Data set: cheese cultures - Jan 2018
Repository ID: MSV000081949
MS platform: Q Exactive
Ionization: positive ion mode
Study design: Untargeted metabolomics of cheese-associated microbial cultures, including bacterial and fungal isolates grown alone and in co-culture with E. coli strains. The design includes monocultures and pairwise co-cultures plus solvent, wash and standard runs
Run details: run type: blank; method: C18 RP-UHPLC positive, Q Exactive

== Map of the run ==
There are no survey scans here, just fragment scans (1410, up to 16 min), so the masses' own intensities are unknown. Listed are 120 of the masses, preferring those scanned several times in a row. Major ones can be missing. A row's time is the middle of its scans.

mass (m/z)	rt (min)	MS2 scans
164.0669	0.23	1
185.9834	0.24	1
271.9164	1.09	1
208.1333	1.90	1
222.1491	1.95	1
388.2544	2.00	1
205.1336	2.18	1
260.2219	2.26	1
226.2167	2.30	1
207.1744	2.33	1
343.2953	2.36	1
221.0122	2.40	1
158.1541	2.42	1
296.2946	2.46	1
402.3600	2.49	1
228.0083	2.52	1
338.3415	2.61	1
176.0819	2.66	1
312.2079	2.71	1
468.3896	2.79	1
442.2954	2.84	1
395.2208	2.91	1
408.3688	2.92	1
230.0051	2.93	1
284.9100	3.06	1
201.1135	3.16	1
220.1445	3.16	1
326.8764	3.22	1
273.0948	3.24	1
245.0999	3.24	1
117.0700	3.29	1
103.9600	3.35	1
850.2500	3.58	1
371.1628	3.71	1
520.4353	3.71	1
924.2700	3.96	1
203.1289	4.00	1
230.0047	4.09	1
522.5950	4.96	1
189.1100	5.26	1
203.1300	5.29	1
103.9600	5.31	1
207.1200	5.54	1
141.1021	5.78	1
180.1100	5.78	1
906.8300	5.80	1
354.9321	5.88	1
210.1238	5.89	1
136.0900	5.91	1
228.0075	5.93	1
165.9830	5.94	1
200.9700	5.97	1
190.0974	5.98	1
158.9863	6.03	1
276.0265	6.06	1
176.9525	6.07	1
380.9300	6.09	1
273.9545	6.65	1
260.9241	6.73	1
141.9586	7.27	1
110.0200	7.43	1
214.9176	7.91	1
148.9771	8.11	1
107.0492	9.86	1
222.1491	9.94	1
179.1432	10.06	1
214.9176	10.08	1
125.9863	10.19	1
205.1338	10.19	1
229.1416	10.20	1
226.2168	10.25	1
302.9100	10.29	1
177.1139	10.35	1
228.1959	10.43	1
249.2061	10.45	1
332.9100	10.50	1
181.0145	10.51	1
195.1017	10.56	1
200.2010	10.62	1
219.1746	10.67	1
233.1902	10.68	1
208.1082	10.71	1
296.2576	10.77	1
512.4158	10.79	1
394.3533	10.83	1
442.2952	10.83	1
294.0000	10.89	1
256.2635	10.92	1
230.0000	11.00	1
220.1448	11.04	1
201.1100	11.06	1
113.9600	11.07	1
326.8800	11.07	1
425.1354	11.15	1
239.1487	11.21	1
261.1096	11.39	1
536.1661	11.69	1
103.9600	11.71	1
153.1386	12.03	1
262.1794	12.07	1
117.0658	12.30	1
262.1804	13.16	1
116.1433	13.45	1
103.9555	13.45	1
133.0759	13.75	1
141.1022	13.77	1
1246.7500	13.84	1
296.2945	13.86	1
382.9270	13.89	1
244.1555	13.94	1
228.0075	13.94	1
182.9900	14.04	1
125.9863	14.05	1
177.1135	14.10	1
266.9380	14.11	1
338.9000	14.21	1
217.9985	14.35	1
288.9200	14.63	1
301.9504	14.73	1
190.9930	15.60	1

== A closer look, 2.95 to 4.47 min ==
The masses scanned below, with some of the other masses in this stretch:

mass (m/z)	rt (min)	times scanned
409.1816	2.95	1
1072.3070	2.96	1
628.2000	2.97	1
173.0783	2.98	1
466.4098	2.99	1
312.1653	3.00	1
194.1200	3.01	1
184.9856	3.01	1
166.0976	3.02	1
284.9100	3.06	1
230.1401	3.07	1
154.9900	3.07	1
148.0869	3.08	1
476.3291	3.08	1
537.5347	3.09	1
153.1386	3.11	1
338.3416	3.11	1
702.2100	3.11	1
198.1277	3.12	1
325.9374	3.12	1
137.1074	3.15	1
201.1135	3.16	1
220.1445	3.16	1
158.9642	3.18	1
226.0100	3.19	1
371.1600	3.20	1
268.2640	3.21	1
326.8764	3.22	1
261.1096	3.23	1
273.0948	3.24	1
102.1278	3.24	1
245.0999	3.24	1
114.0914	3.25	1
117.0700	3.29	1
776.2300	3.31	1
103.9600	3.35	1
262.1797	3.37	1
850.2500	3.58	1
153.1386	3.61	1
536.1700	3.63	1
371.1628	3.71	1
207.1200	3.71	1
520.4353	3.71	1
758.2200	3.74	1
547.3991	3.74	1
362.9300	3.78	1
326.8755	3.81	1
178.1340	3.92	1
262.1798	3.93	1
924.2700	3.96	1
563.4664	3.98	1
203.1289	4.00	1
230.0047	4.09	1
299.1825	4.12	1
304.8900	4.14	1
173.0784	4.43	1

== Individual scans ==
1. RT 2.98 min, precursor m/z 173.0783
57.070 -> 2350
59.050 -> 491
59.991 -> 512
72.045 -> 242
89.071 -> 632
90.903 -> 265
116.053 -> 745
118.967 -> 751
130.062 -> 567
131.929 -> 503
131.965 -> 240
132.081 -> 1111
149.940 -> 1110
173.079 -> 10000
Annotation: Unknown.

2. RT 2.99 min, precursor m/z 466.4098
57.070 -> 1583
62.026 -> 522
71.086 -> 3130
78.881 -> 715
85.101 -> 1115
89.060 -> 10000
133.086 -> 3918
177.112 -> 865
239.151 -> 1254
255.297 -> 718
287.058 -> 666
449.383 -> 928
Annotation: [M+NH4]+ of C25H52O6; a weak lead is CCCCCCCCCCCCCCCOCCOCCOCCOCCOCCO or something close to it.
Peak assignments: 57.070 C4H9+; 71.086 C5H11+; 85.101 C6H13+; 449.383 C25H53O6+ (NH3 lost)

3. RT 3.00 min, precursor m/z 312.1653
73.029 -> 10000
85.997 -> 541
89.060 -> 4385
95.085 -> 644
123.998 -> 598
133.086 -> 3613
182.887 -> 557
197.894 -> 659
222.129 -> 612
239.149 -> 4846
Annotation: C12H26NO8+; most likely C12H22O8 as [M+NH4]+. No structure assigned.
Possible structures for C12H22O8 [M+NH4]+ (probability): 0.16 O=COCCOCCOCCOCCOCCOC=O (in silico); 0.05 O=C(O)CCOCCOCCOCCOCCC(=O)O; 0.79 other
Peak assignments: 73.029 C3H5O2+; 89.060 C4H9O2+; 95.085 C7H11+; 133.086 C6H13O3+; 239.149 C10H23O6+ (C2H3NO2 lost)

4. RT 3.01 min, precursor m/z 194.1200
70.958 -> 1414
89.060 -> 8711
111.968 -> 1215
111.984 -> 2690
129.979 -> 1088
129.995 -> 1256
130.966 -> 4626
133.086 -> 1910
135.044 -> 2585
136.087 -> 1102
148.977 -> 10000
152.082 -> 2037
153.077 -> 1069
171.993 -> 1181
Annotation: Unknown.

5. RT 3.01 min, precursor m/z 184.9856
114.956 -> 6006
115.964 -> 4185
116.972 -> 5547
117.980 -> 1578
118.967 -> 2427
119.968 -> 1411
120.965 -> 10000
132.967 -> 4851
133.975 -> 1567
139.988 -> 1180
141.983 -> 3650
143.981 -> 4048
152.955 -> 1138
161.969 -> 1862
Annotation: Likely inorganic or metal-containing ion.

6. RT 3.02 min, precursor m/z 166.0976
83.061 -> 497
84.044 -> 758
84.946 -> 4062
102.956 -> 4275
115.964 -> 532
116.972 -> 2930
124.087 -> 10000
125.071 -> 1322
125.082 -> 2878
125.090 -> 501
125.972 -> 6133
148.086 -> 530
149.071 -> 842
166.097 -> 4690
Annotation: C8H12N3O+; most likely C8H11N3O as [M+H]+. No structure assigned.

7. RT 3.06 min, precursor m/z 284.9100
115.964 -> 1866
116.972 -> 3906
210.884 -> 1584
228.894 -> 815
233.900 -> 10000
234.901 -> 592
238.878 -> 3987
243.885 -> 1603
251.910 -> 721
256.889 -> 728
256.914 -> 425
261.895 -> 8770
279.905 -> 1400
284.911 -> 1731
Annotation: Likely inorganic or metal-containing ion.

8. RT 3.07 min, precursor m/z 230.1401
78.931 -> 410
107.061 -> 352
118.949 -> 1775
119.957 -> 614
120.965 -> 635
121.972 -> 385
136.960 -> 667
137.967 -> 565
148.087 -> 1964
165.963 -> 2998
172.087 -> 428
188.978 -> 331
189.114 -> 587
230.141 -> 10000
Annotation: Composition C12H16N5+; not identified further. A better scan would help confirm this.

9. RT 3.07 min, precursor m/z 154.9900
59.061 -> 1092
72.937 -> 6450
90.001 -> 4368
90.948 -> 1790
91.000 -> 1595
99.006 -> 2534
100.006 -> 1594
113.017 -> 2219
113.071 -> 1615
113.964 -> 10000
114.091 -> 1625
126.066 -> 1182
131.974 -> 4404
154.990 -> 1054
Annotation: Probably not a sample metabolite as such: iron adduct ion, FeC4H7N2O+.

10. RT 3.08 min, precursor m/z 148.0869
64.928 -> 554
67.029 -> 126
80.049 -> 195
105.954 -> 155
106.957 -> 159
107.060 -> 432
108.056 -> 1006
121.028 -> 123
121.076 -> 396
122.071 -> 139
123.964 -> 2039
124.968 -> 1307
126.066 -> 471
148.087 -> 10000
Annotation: C8H10N3+; most likely C8H9N3 as [M+H]+. No structure assigned.

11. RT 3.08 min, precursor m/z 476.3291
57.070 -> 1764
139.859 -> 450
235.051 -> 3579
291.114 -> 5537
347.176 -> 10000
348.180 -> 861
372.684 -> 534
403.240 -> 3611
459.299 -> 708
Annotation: Tentative composition C28H47NO3P+.
Possible structures for C28H43O3P [M+NH4]+ (probability): 0.35 bis(2,4-ditert-butylphenyl) hydrogen phosphite, CC(C)(C)c1ccc(OP(O)Oc2ccc(C(C)(C)C)cc2C(C)(C)C)c(C(C)(C)C)c1; 0.65 other
Peak assignments: 57.070 C4H9+; 235.051 C12H12O3P+; 291.114 C16H20O3P+; 347.176 C20H28O3P+; 403.240 C24H36O3P+ (C4H11N lost)

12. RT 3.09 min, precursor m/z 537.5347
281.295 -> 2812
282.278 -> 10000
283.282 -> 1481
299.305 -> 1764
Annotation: [M+H]+ of C34H68N2O2; a weak lead is N-[2-(hexadecanoylamino)ethyl]hexadecanamide, CCCCCCCCCCCCCCCC(=O)NCCNC(=O)CCCCCCCCCCCCCCC or something close to it. Likely class: Fatty Acyls.
Possible structures for C34H68N2O2 [M+H]+ (probability): 0.39 N-[2-(hexadecanoylamino)ethyl]hexadecanamide, CCCCCCCCCCCCCCCC(=O)NCCNC(=O)CCCCCCCCCCCCCCC; 0.61 other
Peak assignments: 281.295 C18H37N2+; 282.278 C18H36NO+; 299.305 C18H39N2O+

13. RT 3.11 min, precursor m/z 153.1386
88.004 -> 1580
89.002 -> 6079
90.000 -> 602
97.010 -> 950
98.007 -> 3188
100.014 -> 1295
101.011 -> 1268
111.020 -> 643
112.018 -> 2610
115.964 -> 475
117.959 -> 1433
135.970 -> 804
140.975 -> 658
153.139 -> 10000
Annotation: Composition C9H17N2+; not identified further. Another ion of the same compound would help confirm this. Much of the strong signal is not assigned to this ion.

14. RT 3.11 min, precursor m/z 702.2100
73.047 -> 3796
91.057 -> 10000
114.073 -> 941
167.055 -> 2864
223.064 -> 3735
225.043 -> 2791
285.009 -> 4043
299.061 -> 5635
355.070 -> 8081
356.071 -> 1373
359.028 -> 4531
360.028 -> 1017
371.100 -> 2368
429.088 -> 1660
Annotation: Likely siloxane background ion.

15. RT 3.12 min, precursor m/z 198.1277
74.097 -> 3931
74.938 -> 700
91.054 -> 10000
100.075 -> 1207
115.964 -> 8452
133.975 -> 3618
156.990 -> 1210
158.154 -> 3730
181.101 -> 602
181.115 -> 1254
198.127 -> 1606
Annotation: Composition C14H16N+; not identified further. Much of the strong signal is not assigned to this ion.

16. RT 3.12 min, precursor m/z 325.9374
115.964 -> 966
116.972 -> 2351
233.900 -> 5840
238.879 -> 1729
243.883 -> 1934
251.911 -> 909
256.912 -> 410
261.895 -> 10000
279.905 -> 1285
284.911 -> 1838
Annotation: Likely inorganic or metal-containing ion.

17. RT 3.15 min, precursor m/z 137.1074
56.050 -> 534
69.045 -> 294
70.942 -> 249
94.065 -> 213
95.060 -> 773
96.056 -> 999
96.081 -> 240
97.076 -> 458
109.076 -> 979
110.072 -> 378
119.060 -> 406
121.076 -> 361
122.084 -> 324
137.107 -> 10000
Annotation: Composition C8H13N2+; not identified further.
Possible structures for C8H12N2 [M+H]+ (probability): 0.07 2-ethyl-3,5-dimethylpyrazine, CCc1ncc(C)nc1C; 0.06 2,3,5,6-Tetramethylpyrazine, Cc1nc(C)c(C)nc1C; 0.06 3-Ethyl-2,5-dimethylpyrazine, CCc1nc(C)cnc1C; 0.04 2-Isopropyl-5-methylpyrazine, Cc1cnc(C(C)C)cn1; 0.03 5-Ethyl-2,3-dimethylpyrazine, CCc1cnc(C)c(C)n1; 0.74 other
Peak assignments: 56.050 C3H6N+ (C5H7N lost); 69.045 C3H5N2+ (C5H8 lost); 94.065 C6H8N+ (C2H5N lost); 95.060 C5H7N2+ (C3H6 lost); 96.081 C6H10N+ (C2H3N lost); 97.076 C5H9N2+ (C3H4 lost); 109.076 C6H9N2+ (C2H4 lost); 121.076 C7H9N2+ (CH4 lost); 122.084 C7H10N2+•; 137.107 precursor

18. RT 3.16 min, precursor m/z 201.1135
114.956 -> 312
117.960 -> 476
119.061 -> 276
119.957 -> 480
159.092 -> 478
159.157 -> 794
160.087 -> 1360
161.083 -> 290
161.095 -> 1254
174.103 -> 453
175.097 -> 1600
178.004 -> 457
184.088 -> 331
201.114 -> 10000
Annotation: Composition C11H13N4+; not identified further.
Peak assignments: 119.061 C7H7N2+ (C4H6N2 lost); 159.092 C10H11N2+ (CH2N2 lost); 160.087 C9H10N3+ (C2H3N lost); 161.083 C8H9N4+ (C3H4 lost); 161.095 C9H11N3+•; 174.103 C10H12N3+ (HCN lost); 175.097 C9H11N4+ (C2H2 lost); 184.088 C11H10N3+ (NH3 lost); 201.114 precursor

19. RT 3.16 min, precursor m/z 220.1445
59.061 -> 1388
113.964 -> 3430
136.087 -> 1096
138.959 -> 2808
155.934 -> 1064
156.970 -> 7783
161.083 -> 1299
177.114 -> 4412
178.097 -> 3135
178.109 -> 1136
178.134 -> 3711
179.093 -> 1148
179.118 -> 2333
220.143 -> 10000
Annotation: Precursor loses C2H2O to 178.134, C3H6 to 178.097.

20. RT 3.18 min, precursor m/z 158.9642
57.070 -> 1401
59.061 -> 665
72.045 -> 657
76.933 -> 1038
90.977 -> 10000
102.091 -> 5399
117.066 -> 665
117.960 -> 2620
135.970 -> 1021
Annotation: Likely salt cluster ion. A better scan would help confirm this.

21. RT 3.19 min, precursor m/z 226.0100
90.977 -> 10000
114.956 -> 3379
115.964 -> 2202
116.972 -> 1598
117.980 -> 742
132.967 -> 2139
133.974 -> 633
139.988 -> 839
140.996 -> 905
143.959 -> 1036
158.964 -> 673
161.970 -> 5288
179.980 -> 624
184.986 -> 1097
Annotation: Likely inorganic or metal-containing ion.

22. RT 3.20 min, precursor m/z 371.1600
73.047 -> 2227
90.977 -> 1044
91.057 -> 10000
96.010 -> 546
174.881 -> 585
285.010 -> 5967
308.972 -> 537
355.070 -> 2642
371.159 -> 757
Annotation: Likely siloxane background ion.

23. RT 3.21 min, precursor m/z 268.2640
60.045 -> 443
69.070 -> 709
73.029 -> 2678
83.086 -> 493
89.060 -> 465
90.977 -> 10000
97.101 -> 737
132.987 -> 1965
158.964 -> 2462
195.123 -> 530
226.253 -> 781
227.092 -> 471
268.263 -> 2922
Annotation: Tentative composition C17H34NO+. The call may need more than this one scan. Much of the strong signal is not assigned to this ion.

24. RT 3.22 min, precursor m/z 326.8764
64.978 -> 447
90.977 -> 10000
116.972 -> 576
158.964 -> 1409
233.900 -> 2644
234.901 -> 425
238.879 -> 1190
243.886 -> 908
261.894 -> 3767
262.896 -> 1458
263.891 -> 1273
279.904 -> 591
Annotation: Likely inorganic or metal-containing ion.

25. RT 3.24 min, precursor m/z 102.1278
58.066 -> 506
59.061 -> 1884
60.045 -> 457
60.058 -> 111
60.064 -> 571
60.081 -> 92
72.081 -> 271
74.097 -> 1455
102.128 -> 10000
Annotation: Composition C6H16N+; not identified further.

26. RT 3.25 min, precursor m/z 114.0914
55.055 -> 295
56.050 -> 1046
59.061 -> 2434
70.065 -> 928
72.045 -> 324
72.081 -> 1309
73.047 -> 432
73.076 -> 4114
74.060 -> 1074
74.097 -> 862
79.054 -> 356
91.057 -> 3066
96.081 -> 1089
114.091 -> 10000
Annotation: C6H12NO+; most likely C6H11NO as [M+H]+. No structure assigned.

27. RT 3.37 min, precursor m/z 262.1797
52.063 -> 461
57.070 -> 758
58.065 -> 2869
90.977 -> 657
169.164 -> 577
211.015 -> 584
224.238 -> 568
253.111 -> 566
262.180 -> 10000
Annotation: Composition C16H24NO2+; not identified further.
Peak assignments: 57.070 C4H9+; 58.065 C3H8N+; 262.180 precursor

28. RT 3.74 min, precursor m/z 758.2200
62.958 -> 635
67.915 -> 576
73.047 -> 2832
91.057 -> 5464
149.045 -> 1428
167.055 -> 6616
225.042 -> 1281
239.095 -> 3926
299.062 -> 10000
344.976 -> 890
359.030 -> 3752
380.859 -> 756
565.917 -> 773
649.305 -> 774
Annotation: Likely siloxane background ion.

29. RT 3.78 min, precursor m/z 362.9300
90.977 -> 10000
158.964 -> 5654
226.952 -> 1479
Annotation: Likely salt cluster ion.

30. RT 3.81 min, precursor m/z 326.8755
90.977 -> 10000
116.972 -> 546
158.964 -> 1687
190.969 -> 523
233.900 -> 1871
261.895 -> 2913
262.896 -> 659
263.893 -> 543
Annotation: Likely inorganic or metal-containing ion.

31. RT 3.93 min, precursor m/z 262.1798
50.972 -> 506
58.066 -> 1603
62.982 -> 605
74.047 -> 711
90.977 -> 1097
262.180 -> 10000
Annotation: Tentative composition C16H24NO2+.

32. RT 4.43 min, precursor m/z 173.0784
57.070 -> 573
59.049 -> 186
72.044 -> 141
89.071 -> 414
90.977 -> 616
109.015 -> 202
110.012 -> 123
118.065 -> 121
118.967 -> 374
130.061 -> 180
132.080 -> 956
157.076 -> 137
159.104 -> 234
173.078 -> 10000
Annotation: Tentative composition C6H14NaO4+.

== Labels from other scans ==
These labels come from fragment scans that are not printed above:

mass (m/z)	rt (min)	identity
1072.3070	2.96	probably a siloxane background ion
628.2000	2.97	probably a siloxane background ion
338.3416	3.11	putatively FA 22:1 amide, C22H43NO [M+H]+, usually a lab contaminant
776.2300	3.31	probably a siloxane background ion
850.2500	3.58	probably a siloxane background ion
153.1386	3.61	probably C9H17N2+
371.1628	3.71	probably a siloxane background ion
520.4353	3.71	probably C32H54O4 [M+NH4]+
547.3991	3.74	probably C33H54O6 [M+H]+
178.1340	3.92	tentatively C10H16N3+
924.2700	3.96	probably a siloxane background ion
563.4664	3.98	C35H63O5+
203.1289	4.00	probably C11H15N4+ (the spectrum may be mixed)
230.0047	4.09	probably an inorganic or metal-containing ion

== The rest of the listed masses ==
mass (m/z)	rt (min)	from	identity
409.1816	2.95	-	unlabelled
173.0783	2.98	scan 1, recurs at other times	unlabelled (perhaps background, or a peak's tail)
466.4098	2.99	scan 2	tentatively CCCCCCCCCCCCCCCOCCOCCOCCOCCOCCO or an isomer, C25H52O6 [M+NH4]+, usually a lab contaminant
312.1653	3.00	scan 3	probably C12H22O8 [M+NH4]+
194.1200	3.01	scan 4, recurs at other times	unlabelled (perhaps background, or a peak's tail)
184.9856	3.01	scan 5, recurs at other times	probably an inorganic or metal-containing ion (perhaps background, or a peak's tail)
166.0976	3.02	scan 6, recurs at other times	probably C8H11N3O [M+H]+ (perhaps background, or a peak's tail)
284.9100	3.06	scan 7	probably an inorganic or metal-containing ion
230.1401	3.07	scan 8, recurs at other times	probably C12H16N5+ (perhaps background, or a peak's tail)
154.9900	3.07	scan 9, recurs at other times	probably an iron adduct ion (perhaps background, or a peak's tail)
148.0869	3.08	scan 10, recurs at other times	probably C8H9N3 [M+H]+ (perhaps background, or a peak's tail)
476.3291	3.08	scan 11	tentatively C28H47NO3P+
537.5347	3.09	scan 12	tentatively N-[2-(hexadecanoylamino)ethyl]hexadecanamide or an isomer, C34H68N2O2 [M+H]+, usually a lab contaminant
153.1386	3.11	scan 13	probably C9H17N2+ (the spectrum may be mixed)
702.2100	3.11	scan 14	probably a siloxane background ion
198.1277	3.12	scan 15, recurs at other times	probably C14H16N+ (the spectrum may be mixed) (perhaps background, or a peak's tail)
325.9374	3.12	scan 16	probably an inorganic or metal-containing ion
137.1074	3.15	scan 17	C8H13N2+
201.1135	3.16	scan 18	C11H13N4+
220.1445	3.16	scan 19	unlabelled
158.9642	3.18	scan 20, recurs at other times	probably a salt cluster ion (perhaps background, or a peak's tail)
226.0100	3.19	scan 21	probably an inorganic or metal-containing ion
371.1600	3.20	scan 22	probably a siloxane background ion
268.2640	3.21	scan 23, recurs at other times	tentatively C17H34NO+ (the spectrum may be mixed) (perhaps background, or a peak's tail)
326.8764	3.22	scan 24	probably an inorganic or metal-containing ion
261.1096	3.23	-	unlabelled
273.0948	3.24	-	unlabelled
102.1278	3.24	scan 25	probably C6H16N+
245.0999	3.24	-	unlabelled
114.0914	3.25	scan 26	probably C6H11NO [M+H]+
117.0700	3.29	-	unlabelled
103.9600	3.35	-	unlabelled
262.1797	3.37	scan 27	C16H24NO2+
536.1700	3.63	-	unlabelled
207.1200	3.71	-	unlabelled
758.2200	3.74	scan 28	probably a siloxane background ion
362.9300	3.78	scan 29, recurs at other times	probably a salt cluster ion (perhaps background, or a peak's tail)
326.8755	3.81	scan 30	probably an inorganic or metal-containing ion
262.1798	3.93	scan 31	tentatively C16H24NO2+
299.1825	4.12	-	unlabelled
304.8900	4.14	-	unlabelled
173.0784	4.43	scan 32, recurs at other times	tentatively C6H14NaO4+ (perhaps background, or a peak's tail)